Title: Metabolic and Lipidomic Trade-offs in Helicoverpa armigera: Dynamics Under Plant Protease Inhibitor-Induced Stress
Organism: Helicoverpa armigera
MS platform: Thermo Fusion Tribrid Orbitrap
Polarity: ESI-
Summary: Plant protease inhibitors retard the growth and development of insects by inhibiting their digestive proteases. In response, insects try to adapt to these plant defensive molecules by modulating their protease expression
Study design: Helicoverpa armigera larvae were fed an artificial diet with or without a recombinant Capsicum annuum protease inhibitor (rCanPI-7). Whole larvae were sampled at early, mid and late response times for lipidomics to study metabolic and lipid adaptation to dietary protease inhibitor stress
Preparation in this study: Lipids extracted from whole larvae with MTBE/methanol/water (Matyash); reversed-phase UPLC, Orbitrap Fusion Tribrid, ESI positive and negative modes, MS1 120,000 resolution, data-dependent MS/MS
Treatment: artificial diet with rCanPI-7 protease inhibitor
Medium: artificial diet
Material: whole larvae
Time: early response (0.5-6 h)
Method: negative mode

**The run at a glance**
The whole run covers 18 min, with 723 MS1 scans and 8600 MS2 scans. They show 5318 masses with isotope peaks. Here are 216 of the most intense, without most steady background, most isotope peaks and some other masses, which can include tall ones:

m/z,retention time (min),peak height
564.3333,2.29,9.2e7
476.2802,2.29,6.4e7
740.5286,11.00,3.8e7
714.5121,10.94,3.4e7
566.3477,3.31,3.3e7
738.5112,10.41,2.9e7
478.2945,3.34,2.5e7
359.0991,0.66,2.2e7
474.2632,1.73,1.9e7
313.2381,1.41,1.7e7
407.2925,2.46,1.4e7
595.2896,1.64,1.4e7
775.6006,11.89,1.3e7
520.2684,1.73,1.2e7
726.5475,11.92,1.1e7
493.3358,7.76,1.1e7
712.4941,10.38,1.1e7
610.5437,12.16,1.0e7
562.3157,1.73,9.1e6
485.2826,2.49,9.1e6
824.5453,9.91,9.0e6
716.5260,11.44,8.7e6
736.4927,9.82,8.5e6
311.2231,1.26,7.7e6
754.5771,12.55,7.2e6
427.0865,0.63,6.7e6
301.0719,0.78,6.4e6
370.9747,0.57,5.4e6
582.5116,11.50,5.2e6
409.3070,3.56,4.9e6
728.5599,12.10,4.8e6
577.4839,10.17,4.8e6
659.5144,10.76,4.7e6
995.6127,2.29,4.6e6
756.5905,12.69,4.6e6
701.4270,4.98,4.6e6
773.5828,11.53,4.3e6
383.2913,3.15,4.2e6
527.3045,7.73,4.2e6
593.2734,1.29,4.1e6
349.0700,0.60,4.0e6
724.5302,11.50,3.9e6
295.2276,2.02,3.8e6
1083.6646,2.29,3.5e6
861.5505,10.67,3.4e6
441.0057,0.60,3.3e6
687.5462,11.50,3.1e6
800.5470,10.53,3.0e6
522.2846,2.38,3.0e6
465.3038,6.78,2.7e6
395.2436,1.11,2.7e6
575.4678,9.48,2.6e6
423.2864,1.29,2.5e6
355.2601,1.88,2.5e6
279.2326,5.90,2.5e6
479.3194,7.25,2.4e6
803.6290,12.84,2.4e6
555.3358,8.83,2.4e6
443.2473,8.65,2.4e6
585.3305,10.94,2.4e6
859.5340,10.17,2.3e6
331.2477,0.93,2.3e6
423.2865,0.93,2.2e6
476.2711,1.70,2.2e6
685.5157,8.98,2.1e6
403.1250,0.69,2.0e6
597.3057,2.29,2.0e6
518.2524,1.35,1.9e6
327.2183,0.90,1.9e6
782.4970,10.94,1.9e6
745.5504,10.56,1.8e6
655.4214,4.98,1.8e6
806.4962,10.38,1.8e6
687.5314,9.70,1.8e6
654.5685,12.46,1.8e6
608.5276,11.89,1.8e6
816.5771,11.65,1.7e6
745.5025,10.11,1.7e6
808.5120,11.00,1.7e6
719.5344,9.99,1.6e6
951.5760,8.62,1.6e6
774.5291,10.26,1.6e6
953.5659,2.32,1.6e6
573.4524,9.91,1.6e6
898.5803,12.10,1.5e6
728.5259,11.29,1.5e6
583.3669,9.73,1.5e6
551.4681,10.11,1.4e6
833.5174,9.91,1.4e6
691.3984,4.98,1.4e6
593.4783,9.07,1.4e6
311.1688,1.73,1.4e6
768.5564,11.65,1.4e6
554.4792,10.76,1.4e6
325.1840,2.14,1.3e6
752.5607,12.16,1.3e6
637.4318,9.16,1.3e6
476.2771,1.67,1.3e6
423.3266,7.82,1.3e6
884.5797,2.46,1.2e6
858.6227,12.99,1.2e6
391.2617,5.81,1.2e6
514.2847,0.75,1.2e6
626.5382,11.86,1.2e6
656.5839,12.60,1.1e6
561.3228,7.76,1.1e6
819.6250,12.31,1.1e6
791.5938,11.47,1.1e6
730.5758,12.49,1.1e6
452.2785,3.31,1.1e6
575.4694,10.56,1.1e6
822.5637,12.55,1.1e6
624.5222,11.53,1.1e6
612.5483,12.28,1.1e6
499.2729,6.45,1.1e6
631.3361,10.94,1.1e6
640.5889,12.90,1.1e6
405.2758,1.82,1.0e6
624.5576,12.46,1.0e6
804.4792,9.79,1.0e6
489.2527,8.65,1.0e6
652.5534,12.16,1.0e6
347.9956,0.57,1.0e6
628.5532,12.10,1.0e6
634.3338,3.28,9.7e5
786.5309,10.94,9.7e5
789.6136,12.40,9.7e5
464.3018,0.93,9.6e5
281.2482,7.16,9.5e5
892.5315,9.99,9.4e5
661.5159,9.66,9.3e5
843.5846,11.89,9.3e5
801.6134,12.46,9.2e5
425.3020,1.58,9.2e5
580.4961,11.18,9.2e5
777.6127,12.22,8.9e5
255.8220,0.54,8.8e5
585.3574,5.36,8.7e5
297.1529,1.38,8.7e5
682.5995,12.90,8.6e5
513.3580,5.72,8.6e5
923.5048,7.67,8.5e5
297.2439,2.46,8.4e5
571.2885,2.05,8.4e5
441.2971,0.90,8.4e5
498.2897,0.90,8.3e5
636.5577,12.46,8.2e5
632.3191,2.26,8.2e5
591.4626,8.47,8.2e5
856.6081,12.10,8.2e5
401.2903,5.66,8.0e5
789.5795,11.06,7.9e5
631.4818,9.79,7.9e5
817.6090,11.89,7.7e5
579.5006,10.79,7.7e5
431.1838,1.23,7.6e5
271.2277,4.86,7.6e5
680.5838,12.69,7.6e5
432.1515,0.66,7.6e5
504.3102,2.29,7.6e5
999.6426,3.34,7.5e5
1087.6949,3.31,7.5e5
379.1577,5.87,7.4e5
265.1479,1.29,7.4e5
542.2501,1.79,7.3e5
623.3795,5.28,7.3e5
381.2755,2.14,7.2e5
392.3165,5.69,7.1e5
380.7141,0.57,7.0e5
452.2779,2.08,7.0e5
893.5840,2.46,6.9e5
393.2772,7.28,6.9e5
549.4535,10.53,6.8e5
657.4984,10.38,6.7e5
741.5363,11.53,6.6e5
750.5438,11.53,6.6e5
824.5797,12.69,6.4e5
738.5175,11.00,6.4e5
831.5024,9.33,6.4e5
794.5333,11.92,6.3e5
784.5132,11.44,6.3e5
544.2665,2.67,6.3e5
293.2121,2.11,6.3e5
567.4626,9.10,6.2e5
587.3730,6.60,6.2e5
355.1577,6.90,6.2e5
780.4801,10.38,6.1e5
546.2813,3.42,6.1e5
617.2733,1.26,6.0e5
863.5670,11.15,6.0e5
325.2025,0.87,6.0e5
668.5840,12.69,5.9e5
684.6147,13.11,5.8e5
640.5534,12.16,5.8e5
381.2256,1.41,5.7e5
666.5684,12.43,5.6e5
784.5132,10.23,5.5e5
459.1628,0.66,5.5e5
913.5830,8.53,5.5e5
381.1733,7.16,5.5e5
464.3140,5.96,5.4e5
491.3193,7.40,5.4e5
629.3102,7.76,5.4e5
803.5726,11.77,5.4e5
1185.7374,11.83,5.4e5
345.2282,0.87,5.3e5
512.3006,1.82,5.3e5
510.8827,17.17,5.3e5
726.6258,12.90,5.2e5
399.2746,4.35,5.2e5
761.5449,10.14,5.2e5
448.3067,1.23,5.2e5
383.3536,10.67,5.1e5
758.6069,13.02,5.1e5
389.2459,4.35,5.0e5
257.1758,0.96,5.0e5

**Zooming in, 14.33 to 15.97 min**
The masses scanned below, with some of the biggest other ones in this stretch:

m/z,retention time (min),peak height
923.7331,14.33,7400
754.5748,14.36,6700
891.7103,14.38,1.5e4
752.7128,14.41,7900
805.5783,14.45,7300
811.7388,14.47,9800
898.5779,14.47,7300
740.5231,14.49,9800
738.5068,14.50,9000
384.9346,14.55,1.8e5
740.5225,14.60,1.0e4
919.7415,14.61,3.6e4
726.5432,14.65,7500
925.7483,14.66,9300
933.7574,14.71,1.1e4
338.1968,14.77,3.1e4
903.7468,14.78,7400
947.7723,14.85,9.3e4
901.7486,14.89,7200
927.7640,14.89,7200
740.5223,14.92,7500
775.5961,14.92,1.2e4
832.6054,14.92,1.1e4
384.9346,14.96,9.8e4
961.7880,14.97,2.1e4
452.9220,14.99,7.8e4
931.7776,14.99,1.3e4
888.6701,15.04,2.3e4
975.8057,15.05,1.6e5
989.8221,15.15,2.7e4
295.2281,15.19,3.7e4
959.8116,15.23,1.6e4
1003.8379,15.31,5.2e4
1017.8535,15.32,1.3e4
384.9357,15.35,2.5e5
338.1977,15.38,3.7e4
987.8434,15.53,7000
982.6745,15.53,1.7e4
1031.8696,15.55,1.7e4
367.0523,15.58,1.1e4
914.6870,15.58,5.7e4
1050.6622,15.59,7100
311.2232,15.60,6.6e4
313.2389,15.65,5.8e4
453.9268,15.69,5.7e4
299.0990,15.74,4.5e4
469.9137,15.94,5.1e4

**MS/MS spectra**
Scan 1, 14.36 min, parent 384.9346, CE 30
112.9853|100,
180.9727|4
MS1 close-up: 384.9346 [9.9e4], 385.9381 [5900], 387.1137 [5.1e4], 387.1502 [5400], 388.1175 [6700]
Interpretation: Reads as salt cluster ion (C6O6F9Na2-).

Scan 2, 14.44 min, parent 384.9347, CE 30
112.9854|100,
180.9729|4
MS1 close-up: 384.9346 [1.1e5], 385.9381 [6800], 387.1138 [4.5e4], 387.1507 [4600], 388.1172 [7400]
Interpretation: Reads as salt cluster ion (C6O6F9Na2-).

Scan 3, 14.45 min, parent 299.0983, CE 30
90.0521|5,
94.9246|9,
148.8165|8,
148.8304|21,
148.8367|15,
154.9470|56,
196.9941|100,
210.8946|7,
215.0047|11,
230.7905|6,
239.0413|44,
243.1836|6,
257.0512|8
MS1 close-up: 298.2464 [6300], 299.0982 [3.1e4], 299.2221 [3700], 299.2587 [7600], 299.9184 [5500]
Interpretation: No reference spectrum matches. Formula candidates: C14H20ClN2OS- 0.34.

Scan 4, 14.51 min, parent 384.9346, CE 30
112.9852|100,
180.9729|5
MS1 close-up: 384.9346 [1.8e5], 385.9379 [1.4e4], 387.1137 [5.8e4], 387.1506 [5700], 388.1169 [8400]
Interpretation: Reads as salt cluster ion (C6O6F9Na2-).

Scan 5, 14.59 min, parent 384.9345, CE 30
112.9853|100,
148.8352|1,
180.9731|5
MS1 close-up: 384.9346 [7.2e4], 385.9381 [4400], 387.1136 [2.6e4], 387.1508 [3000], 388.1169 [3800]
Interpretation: Likely inorganic or metal-containing ion.

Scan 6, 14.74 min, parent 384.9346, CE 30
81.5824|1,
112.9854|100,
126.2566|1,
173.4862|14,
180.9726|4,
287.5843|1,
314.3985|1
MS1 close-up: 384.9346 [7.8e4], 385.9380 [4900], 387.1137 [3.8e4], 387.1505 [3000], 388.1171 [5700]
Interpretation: Reads as salt cluster ion (C6O6F9Na2-).

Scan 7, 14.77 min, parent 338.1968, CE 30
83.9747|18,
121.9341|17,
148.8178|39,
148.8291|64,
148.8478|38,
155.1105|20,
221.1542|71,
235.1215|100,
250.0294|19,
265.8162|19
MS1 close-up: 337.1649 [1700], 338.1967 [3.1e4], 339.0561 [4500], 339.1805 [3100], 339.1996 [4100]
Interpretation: Best ion formula, uncertain: C18H28NO5-. This scan alone may not settle the call. Some main peaks are unassigned, so the spectrum may be mixed.

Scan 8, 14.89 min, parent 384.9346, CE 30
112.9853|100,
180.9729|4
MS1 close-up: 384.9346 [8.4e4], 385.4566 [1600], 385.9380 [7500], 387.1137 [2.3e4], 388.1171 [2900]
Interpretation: Reads as salt cluster ion (C6O6F9Na2-).

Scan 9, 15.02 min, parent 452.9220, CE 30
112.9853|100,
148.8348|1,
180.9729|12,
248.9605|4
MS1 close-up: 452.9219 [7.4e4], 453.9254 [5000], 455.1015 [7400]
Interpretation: Reads as salt cluster ion (C7H7O14Na6-).

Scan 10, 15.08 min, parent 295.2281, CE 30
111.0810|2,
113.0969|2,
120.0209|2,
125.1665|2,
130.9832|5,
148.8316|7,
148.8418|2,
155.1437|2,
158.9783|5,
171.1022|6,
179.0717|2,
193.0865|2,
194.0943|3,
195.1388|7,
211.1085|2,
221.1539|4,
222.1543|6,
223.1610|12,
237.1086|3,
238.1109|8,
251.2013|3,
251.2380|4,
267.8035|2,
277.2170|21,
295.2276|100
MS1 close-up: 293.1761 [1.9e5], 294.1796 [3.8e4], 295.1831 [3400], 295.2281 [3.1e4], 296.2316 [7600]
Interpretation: Ion formula C18H31O3-; adduct and structure open.

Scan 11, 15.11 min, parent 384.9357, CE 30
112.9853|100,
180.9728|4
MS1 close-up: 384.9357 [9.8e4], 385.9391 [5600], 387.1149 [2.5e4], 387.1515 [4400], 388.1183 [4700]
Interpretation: Reads as salt cluster ion (C6O6F9Na2-).

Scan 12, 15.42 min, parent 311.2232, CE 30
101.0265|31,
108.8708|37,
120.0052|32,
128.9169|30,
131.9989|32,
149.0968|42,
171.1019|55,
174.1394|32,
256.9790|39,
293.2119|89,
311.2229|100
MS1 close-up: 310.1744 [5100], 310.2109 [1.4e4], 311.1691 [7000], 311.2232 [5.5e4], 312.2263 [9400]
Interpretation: Ion formula C18H31O4-; adduct and structure open.

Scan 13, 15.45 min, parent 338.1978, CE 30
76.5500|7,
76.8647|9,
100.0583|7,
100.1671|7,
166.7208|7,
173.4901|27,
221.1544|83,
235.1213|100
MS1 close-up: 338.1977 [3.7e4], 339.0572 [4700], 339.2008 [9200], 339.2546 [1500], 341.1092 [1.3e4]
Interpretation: Best ion formula, uncertain: C18H28NO5-. This scan alone may not settle the call.
Annotated peaks:
- m/z 221.1544 C14H21O2-
- m/z 235.1213 C13H17NO3-•

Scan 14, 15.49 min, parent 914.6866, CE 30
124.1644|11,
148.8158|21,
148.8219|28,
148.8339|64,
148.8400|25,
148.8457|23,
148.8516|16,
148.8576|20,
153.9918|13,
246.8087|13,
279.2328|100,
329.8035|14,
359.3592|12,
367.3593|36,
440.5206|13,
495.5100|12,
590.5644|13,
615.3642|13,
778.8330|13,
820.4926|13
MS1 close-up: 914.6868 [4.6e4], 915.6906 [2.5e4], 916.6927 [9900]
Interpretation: Ion formula C51H97NO10P-; adduct and structure open. Some main peaks are unassigned, so the spectrum may be mixed.

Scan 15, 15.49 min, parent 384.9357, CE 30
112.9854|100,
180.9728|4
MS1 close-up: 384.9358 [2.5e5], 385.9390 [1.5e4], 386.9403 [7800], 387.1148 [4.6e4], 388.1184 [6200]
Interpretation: Reads as salt cluster ion (C6O6F9Na2-).

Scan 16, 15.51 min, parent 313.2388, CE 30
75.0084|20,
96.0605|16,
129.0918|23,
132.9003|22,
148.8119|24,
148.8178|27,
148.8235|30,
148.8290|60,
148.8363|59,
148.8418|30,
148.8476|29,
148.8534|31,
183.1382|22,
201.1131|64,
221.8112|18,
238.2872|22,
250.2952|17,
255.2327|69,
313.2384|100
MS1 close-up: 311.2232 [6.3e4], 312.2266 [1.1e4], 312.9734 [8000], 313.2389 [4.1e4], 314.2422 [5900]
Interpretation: Ion formula C18H33O4-; adduct and structure open. Some main peaks are unassigned, so the spectrum may be mixed.

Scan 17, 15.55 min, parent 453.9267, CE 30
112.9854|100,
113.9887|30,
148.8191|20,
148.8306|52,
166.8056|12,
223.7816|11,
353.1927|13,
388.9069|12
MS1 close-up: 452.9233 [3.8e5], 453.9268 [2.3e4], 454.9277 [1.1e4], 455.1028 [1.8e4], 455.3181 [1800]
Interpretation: Likely inorganic or metal-containing ion.

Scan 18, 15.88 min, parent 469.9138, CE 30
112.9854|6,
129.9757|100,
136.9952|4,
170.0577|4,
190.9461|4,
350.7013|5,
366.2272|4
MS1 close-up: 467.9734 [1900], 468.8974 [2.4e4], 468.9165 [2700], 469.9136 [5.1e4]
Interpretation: Likely inorganic or metal-containing ion.

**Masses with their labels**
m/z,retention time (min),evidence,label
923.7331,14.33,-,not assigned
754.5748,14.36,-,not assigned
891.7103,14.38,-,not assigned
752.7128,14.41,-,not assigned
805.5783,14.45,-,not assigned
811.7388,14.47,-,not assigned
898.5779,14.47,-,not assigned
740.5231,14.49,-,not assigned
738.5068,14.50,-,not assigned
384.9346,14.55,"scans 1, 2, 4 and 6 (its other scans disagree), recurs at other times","probably a salt cluster ion (perhaps background, or a peak's tail)"
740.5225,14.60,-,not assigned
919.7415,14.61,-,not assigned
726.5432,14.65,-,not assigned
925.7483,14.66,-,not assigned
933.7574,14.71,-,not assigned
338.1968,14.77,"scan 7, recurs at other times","tentatively C18H28NO5- (the spectrum may be mixed) (perhaps background, or a peak's tail)"
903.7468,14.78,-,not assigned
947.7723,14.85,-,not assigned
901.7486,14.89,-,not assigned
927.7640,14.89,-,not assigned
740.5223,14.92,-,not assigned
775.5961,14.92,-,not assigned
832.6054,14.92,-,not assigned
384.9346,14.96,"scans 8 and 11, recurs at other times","probably a salt cluster ion (perhaps background, or a peak's tail)"
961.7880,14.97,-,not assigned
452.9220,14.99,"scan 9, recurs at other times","probably a salt cluster ion (perhaps background, or a peak's tail)"
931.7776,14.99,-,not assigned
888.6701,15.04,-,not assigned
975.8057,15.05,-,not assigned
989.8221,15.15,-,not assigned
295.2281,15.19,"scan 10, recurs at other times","probably C18H31O3- (perhaps background, or a peak's tail)"
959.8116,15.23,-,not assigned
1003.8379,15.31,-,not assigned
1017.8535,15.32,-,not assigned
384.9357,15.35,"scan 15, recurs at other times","probably a salt cluster ion (perhaps background, or a peak's tail)"
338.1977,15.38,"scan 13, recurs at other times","tentatively C18H28NO5- (perhaps background, or a peak's tail)"
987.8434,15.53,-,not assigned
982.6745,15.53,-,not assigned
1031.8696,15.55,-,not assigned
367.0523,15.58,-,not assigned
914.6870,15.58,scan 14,probably C51H97NO10P- (the spectrum may be mixed)
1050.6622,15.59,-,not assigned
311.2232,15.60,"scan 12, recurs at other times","probably C18H31O4- (perhaps background, or a peak's tail)"
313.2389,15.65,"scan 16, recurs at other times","probably C18H33O4- (the spectrum may be mixed) (perhaps background, or a peak's tail)"
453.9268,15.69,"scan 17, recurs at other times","probably an inorganic or metal-containing ion (perhaps background, or a peak's tail)"
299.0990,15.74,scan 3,not assigned
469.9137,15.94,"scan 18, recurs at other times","probably an inorganic or metal-containing ion (perhaps background, or a peak's tail)"